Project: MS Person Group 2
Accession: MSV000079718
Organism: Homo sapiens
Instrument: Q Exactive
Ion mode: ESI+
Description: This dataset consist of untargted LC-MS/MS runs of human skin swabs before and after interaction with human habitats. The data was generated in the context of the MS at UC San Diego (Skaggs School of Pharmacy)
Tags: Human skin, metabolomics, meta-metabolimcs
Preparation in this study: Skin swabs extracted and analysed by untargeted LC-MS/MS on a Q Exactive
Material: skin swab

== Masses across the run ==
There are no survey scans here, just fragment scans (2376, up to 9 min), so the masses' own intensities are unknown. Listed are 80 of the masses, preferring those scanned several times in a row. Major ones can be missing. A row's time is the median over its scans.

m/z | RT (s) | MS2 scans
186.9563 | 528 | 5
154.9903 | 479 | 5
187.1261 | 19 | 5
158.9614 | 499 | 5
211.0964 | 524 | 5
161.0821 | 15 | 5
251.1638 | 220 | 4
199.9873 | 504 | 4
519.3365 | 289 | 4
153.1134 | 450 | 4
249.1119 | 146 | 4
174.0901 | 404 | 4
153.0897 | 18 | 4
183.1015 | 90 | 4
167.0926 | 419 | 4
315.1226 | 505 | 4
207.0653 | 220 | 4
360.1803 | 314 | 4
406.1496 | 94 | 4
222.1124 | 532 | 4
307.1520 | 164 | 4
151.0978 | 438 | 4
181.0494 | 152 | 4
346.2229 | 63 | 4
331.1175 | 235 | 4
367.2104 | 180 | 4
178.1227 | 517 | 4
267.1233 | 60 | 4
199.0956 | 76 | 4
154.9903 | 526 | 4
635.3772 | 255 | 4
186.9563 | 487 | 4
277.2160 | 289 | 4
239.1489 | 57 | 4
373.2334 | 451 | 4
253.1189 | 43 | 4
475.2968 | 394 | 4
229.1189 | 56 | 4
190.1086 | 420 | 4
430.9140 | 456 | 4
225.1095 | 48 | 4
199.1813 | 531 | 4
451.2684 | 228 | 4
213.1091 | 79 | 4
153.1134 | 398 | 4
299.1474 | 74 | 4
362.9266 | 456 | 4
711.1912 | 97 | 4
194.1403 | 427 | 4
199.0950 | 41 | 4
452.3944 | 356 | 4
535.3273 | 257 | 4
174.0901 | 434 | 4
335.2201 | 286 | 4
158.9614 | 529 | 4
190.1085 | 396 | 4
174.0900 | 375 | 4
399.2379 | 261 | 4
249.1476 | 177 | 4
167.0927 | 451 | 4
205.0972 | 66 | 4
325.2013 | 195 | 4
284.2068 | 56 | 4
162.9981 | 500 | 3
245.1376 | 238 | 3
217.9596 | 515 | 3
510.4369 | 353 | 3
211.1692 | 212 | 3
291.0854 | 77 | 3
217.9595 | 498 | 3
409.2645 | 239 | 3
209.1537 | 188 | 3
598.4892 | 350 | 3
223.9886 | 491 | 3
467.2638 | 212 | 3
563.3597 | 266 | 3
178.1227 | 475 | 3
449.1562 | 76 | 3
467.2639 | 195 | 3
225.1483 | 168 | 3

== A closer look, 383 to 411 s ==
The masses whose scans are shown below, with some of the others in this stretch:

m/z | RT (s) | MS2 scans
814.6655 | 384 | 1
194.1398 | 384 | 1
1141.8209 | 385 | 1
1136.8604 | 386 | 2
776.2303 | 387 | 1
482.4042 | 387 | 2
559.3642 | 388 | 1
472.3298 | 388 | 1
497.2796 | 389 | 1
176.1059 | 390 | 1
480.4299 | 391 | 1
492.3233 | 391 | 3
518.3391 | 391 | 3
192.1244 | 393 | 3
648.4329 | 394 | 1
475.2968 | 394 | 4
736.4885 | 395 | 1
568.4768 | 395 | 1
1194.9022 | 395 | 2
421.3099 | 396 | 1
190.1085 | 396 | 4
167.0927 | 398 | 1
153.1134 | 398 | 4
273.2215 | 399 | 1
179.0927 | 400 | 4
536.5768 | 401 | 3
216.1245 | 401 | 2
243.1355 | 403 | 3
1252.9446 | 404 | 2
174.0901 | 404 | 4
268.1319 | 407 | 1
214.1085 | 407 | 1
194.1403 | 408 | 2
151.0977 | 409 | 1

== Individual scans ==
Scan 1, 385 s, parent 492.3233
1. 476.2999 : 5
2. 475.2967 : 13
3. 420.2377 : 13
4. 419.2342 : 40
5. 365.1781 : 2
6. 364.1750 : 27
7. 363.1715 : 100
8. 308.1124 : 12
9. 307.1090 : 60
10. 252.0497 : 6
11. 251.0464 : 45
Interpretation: [M+NH4]+ of C28H43O4P; best candidate, uncertain: bis(2,4-ditert-butylphenyl) hydrogen phosphate, CC(C)(C)c1ccc(OP(=O)(O)Oc2ccc(C(C)(C)C)cc2C(C)(C)C)c(C(C)(C)C)c1. (p = 0.64).
Assigned peaks: 251.0464 C12H12O4P+ | 307.1090 C16H20O4P+ loss of C12H27N | 363.1715 C20H28O4P+ loss of C8H19N | 419.2342 C24H36O4P+ loss of C4H11N | 475.2967 C28H44O4P+ loss of NH3
Ranked candidates for C28H43O4P [M+NH4]+: 64% bis(2,4-ditert-butylphenyl) hydrogen phosphate, CC(C)(C)c1ccc(OP(=O)(O)Oc2ccc(C(C)(C)C)cc2C(C)(C)C)c(C(C)(C)C)c1 | 4% bis(2,6-ditert-butylphenyl) hydrogen phosphate, CC(C)(C)c1cccc(C(C)(C)C)c1OP(=O)(O)Oc1c(C(C)(C)C)cccc1C(C)(C)C | 3% bis(3,5-ditert-butylphenyl) hydrogen phosphate, CC(C)(C)c1cc(OP(=O)(O)Oc2cc(C(C)(C)C)cc(C(C)(C)C)c2)cc(C(C)(C)C)c1 | 29% other

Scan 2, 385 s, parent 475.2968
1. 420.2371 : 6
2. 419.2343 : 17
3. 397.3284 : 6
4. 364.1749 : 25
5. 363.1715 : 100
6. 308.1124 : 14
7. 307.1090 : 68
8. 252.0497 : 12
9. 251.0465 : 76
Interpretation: Comes out with scan 1, and the two masses fit one molecule, C28H43O4P, as [M+NH4]+ there and [M+H]+ here. So this ion is probably C28H44O4P+.
Assigned peaks: 251.0465 C12H12O4P+ | 307.1090 C16H20O4P+ loss of C12H24 | 363.1715 C20H28O4P+ loss of C8H16 | 419.2343 C24H36O4P+ loss of C4H8

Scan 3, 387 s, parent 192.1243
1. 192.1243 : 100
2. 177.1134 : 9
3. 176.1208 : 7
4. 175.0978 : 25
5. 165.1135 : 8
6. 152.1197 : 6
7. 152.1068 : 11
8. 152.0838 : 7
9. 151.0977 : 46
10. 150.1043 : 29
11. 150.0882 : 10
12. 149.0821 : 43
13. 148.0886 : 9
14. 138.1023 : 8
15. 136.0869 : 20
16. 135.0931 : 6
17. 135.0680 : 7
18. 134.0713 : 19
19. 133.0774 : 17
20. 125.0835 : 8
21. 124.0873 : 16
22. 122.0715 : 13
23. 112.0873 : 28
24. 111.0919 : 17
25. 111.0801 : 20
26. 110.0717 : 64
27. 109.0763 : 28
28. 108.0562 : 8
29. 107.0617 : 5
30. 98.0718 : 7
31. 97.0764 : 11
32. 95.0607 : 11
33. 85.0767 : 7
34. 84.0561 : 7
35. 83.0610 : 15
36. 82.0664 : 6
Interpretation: Composition C9H14N5+; not identified further. (p = 0.96).
Assigned peaks: 83.0610 C4H7N2+ loss of C5H7N3 | 84.0561 C3H6N3+ loss of C6H8N2 | 85.0767 C4H9N2+ loss of C5H5N3 | 95.0607 C5H7N2+ loss of C4H7N3 | 97.0764 C5H9N2+ loss of C4H5N3 | 98.0718 C4H8N3+ loss of C5H6N2 | 108.0562 C5H6N3+ loss of C4H8N2 | 109.0763 C6H9N2+ loss of C3H5N3 | 110.0717 C5H8N3+ loss of C4H6N2 | 111.0919 C6H11N2+ loss of C3H3N3 | 112.0873 C5H10N3+ loss of C4H4N2 | 122.0715 C6H8N3+ loss of C3H6N2 | 124.0873 C6H10N3+ loss of C3H4N2 | 134.0713 C7H8N3+ loss of C2H6N2 | 136.0869 C7H10N3+ loss of C2H4N2 | 138.1023 C7H12N3+ loss of C2H2N2 | 149.0821 C7H9N4+ loss of C2H5N | 151.0977 C7H11N4+ loss of C2H3N | 165.1135 C8H13N4+ loss of HCN | 175.0978 C9H11N4+ loss of NH3 | 192.1243 precursor

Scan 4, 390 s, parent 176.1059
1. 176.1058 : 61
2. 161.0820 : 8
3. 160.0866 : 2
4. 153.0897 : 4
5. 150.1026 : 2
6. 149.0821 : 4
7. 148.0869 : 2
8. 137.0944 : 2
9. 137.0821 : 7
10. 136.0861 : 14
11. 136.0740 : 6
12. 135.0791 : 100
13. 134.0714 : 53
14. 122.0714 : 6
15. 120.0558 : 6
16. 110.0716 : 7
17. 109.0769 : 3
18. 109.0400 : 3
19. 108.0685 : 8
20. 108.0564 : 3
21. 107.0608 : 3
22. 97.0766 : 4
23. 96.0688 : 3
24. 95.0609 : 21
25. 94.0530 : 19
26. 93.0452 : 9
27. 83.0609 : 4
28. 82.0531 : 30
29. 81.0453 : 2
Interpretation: Ion formula probably C11H14NO+. A better scan would help confirm this.

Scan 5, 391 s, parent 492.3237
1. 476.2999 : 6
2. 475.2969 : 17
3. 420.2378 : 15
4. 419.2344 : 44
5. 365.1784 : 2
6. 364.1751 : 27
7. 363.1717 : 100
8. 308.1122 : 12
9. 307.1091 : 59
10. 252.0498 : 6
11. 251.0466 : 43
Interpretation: [M+NH4]+ of C28H43O4P; best candidate, uncertain: bis(2,4-ditert-butylphenyl) hydrogen phosphate, CC(C)(C)c1ccc(OP(=O)(O)Oc2ccc(C(C)(C)C)cc2C(C)(C)C)c(C(C)(C)C)c1. (p = 0.64).
Assigned peaks: 251.0466 C12H12O4P+ | 307.1091 C16H20O4P+ loss of C12H27N | 363.1717 C20H28O4P+ loss of C8H19N | 419.2344 C24H36O4P+ loss of C4H11N | 475.2969 C28H44O4P+ loss of NH3
Ranked candidates for C28H43O4P [M+NH4]+: 64% bis(2,4-ditert-butylphenyl) hydrogen phosphate, CC(C)(C)c1ccc(OP(=O)(O)Oc2ccc(C(C)(C)C)cc2C(C)(C)C)c(C(C)(C)C)c1 | 4% bis(2,6-ditert-butylphenyl) hydrogen phosphate, CC(C)(C)c1cccc(C(C)(C)C)c1OP(=O)(O)Oc1c(C(C)(C)C)cccc1C(C)(C)C | 3% bis(3,5-ditert-butylphenyl) hydrogen phosphate, CC(C)(C)c1cc(OP(=O)(O)Oc2cc(C(C)(C)C)cc(C(C)(C)C)c2)cc(C(C)(C)C)c1 | 29% other

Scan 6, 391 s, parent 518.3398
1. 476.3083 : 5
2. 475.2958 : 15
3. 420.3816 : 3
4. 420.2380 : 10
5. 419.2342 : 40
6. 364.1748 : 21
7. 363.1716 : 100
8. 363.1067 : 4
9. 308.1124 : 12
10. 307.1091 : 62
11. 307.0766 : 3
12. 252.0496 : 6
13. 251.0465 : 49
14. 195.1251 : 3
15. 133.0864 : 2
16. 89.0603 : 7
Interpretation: Ion formula probably C30H49NO4P+. (p = 0.70).
Assigned peaks: 251.0465 C12H12O4P+ | 307.1091 C16H20O4P+ | 363.1716 C20H28O4P+ loss of C10H21N | 419.2342 C24H36O4P+ loss of C6H13N | 475.2958 C28H44O4P+ loss of C2H5N

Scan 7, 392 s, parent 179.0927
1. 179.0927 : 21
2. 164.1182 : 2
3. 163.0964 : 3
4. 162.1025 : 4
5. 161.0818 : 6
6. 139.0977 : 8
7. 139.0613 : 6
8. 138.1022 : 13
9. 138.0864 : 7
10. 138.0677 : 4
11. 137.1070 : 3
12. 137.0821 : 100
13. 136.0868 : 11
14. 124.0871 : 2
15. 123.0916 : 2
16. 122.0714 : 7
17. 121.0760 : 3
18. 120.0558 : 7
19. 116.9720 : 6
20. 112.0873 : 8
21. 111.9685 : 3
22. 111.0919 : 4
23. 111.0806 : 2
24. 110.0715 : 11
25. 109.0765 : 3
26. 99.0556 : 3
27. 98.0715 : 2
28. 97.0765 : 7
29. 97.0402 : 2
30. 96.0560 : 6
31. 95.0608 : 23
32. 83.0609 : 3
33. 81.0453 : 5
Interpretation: C8H11N4O+; most likely C8H10N4O as [M+H]+. No structure assigned. (p = 0.84).
Assigned peaks: 81.0453 C4H5N2+ loss of C4H6N2O | 95.0608 C5H7N2+ loss of C3H4N2O | 96.0560 C4H6N3+ loss of C4H5NO | 97.0765 C5H9N2+ loss of C3H2N2O | 110.0715 C5H8N3+ loss of C3H3NO | 111.0919 C6H11N2+ loss of C2N2O | 112.0873 C5H10N3+ loss of C3HNO | 120.0558 C6H6N3+ loss of C2H5NO | 122.0714 C6H8N3+ loss of C2H3NO | 136.0868 C7H10N3+ loss of HNCO | 137.0821 C6H9N4+ loss of C2H2O | 139.0613 C5H7N4O+ loss of C3H4 | 161.0818 C8H9N4+ loss of H2O | 179.0927 precursor

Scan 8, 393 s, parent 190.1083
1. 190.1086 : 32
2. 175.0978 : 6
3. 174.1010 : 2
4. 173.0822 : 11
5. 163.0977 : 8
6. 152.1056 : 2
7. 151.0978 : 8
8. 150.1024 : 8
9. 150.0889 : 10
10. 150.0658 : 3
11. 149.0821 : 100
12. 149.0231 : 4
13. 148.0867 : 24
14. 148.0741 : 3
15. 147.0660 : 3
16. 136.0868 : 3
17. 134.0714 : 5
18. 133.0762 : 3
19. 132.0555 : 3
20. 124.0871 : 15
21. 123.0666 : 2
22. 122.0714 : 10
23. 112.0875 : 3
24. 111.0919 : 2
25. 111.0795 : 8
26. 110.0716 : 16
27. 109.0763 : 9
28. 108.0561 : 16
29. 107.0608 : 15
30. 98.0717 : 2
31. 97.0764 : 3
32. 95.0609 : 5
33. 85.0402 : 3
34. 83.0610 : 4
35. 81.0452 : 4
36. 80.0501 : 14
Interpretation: Composition C9H12N5+; not identified further. (p = 0.97).
Assigned peaks: 80.0501 C5H6N+ loss of C4H6N4 | 81.0452 C4H5N2+ loss of C5H7N3 | 95.0609 C5H7N2+ loss of C4H5N3 | 107.0608 C6H7N2+ loss of C3H5N3 | 108.0561 C5H6N3+ loss of C4H6N2 | 109.0763 C6H9N2+ loss of C3H3N3 | 110.0716 C5H8N3+ loss of C4H4N2 | 122.0714 C6H8N3+ loss of C3H4N2 | 124.0871 C6H10N3+ loss of C3H2N2 | 134.0714 C7H8N3+ loss of C2H4N2 | 148.0867 C8H10N3+ loss of CH2N2 | 149.0821 C7H9N4+ loss of C2H3N | 150.1024 C8H12N3+ loss of CN2 | 151.0978 C7H11N4+ loss of C2HN | 163.0977 C8H11N4+ loss of HCN | 173.0822 C9H9N4+ loss of NH3 | 190.1086 precursor

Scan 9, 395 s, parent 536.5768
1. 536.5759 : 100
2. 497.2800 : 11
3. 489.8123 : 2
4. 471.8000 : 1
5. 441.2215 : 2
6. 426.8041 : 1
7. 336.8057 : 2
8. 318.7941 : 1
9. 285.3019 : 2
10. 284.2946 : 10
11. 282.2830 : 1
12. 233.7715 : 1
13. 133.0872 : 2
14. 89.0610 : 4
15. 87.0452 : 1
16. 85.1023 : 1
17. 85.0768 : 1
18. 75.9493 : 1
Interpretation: Ion formula probably C36H74NO+.

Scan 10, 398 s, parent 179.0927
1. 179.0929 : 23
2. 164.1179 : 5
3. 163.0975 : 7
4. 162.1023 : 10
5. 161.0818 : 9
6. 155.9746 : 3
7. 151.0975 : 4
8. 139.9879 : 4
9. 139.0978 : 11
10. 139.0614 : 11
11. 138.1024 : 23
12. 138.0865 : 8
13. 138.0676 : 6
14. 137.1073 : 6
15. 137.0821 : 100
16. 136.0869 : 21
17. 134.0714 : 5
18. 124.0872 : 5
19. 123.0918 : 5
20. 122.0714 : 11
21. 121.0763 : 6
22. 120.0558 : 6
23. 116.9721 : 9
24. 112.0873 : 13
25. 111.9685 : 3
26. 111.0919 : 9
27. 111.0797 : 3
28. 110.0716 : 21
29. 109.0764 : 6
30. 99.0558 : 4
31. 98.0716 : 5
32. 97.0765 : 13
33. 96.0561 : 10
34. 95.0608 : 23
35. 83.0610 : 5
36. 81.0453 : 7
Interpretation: C8H11N4O+; most likely C8H10N4O as [M+H]+. No structure assigned. (p = 0.83).
Assigned peaks: 81.0453 C4H5N2+ loss of C4H6N2O | 83.0610 C4H7N2+ loss of C4H4N2O | 95.0608 C5H7N2+ loss of C3H4N2O | 96.0561 C4H6N3+ loss of C4H5NO | 97.0765 C5H9N2+ loss of C3H2N2O | 98.0716 C4H8N3+ loss of C4H3NO | 109.0764 C6H9N2+ loss of C2H2N2O | 110.0716 C5H8N3+ loss of C3H3NO | 111.0919 C6H11N2+ loss of C2N2O | 112.0873 C5H10N3+ loss of C3HNO | 120.0558 C6H6N3+ loss of C2H5NO | 121.0763 C7H9N2+ loss of CH2N2O | 122.0714 C6H8N3+ loss of C2H3NO | 124.0872 C6H10N3+ loss of C2HNO | 134.0714 C7H8N3+ loss of CH3NO | 136.0869 C7H10N3+ loss of HNCO | 137.0821 C6H9N4+ loss of C2H2O | 139.0614 C5H7N4O+ loss of C3H4 | 161.0818 C8H9N4+ loss of H2O | 179.0929 precursor

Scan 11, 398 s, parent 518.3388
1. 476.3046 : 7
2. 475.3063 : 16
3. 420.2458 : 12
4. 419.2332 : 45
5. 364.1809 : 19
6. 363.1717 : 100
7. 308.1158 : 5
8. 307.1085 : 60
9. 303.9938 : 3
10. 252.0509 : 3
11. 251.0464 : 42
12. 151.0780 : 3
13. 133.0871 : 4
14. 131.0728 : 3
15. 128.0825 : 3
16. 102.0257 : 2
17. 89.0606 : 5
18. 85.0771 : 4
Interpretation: Ion formula probably C30H49NO4P+. (p = 0.70).
Assigned peaks: 251.0464 C12H12O4P+ | 307.1085 C16H20O4P+ | 363.1717 C20H28O4P+ loss of C10H21N | 364.1809 C20H29O4P+• | 419.2332 C24H36O4P+ loss of C6H13N
Ranked candidates for C30H45O4P [M+NH4]+: 18% C=COP(=O)(Oc1ccc(C(C)(C)C)cc1C(C)(C)C)Oc1ccc(C(C)(C)C)cc1C(C)(C)C (in silico) | 82% other

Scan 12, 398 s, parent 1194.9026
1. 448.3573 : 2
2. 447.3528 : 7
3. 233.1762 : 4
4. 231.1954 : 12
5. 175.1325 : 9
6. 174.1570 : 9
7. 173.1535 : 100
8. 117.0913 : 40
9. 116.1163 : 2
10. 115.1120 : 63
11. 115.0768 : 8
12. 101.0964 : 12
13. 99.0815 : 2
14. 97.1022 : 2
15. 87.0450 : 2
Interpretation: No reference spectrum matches. No formula scored well. Small ions: 117.0913 C6H13O2+, 115.1120 C7H15O+, 101.0964 C6H13O+.

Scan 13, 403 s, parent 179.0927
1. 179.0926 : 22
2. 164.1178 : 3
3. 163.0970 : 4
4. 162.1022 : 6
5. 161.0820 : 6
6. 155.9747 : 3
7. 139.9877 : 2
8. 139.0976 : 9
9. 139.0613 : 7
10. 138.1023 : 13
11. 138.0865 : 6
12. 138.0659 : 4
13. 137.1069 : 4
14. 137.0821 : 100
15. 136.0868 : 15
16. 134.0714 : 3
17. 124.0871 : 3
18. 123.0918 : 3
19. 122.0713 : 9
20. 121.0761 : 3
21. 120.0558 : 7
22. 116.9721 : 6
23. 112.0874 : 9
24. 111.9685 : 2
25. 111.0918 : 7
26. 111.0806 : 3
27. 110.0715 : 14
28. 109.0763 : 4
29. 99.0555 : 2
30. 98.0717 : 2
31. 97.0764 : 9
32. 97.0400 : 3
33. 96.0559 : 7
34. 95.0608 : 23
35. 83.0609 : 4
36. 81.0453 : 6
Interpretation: C8H11N4O+; most likely C8H10N4O as [M+H]+. No structure assigned. (p = 0.84).
Assigned peaks: 81.0453 C4H5N2+ loss of C4H6N2O | 95.0608 C5H7N2+ loss of C3H4N2O | 96.0559 C4H6N3+ loss of C4H5NO | 97.0764 C5H9N2+ loss of C3H2N2O | 109.0763 C6H9N2+ loss of C2H2N2O | 110.0715 C5H8N3+ loss of C3H3NO | 111.0918 C6H11N2+ loss of C2N2O | 112.0874 C5H10N3+ loss of C3HNO | 120.0558 C6H6N3+ loss of C2H5NO | 122.0713 C6H8N3+ loss of C2H3NO | 136.0868 C7H10N3+ loss of HNCO | 137.0821 C6H9N4+ loss of C2H2O | 138.0659 C6H8N3O+ loss of C2H3N | 139.0613 C5H7N4O+ loss of C3H4 | 161.0820 C8H9N4+ loss of H2O | 179.0926 precursor

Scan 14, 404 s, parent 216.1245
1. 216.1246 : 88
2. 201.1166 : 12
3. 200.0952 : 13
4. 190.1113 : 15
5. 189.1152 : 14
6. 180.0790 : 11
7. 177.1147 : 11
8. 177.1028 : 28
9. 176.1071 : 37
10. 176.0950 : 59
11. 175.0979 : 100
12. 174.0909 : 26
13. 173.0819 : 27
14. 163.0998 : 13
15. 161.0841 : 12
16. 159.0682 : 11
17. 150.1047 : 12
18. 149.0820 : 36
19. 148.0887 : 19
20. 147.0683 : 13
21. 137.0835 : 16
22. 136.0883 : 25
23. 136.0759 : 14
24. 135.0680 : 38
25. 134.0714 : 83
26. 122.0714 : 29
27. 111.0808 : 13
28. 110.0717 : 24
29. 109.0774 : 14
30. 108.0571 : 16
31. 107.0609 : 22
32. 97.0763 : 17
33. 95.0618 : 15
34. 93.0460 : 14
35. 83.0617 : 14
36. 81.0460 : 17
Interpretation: Ion formula probably C11H14N5+. This spectrum alone may not be enough to confirm it.

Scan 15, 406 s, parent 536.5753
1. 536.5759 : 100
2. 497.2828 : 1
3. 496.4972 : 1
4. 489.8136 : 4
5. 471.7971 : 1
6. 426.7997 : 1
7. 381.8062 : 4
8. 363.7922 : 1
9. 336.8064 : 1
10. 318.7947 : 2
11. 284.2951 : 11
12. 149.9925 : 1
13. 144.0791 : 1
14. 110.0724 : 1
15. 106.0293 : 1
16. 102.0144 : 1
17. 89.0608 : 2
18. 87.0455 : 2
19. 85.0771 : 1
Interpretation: Ion formula probably C36H74NO+.

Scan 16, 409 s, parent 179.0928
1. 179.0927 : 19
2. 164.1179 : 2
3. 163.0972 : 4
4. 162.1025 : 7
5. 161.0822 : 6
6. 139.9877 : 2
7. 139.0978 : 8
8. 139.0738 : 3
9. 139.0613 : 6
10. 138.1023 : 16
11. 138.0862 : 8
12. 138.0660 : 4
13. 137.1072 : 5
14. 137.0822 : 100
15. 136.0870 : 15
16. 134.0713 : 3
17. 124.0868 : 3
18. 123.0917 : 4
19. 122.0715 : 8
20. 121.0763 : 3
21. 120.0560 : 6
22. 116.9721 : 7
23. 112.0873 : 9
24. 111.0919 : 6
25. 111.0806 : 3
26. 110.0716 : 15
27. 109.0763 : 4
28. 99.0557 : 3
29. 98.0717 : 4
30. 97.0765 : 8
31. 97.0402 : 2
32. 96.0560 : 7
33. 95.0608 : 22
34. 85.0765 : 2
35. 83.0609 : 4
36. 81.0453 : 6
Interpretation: C8H11N4O+; most likely C8H10N4O as [M+H]+. No structure assigned. (p = 0.84).
Assigned peaks: 81.0453 C4H5N2+ loss of C4H6N2O | 95.0608 C5H7N2+ loss of C3H4N2O | 96.0560 C4H6N3+ loss of C4H5NO | 97.0765 C5H9N2+ loss of C3H2N2O | 109.0763 C6H9N2+ loss of C2H2N2O | 110.0716 C5H8N3+ loss of C3H3NO | 111.0919 C6H11N2+ loss of C2N2O | 112.0873 C5H10N3+ loss of C3HNO | 120.0560 C6H6N3+ loss of C2H5NO | 122.0715 C6H8N3+ loss of C2H3NO | 136.0870 C7H10N3+ loss of HNCO | 137.0822 C6H9N4+ loss of C2H2O | 139.0613 C5H7N4O+ loss of C3H4 | 161.0822 C8H9N4+ loss of H2O | 179.0927 precursor

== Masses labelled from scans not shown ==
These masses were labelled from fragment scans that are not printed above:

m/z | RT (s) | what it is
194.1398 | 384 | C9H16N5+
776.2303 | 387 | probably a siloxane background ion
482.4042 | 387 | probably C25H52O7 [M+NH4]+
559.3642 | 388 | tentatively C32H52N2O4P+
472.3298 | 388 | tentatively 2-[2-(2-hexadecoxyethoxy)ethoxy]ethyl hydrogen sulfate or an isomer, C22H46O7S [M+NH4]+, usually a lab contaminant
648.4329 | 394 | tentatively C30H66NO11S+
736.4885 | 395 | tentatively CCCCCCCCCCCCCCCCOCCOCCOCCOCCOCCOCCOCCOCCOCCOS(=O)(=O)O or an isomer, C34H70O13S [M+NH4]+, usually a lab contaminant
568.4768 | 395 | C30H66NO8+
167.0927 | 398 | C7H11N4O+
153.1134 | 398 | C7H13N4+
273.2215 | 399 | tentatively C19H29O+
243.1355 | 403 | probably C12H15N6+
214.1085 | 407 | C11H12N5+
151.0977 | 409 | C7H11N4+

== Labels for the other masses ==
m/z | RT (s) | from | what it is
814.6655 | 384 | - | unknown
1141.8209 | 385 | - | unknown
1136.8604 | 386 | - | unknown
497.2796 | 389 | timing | probably [M+Na]+ of the molecule that gives 492.3233 (C28H43O4P), usually a lab contaminant
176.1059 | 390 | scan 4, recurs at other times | tentatively C11H14NO+ (perhaps background, or a peak's tail)
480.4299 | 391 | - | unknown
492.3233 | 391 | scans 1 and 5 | tentatively bis(2,4-ditert-butylphenyl) hydrogen phosphate, C28H43O4P [M+NH4]+, usually a lab contaminant
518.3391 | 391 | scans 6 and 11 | tentatively C30H49NO4P+
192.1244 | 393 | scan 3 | C9H14N5+
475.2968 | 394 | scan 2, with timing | probably [M+H]+ of the molecule that gives 492.3233 (C28H43O4P), usually a lab contaminant
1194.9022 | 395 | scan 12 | unknown
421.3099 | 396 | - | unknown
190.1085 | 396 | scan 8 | C9H12N5+
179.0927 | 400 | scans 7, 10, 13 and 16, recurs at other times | probably C8H10N4O [M+H]+ (perhaps background, or a peak's tail)
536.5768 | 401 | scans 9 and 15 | tentatively C36H74NO+
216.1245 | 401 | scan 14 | tentatively C11H14N5+
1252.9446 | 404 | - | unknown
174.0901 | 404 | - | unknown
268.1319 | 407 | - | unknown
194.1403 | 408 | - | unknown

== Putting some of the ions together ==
- At 391 s, 3 masses probably come from one molecule, tentatively bis(2,4-ditert-butylphenyl) hydrogen phosphate (C28H43O4P), usually a lab contaminant: 492.3233 [M+NH4]+, 475.2968 [M+H]+ and 497.2796 [M+Na]+.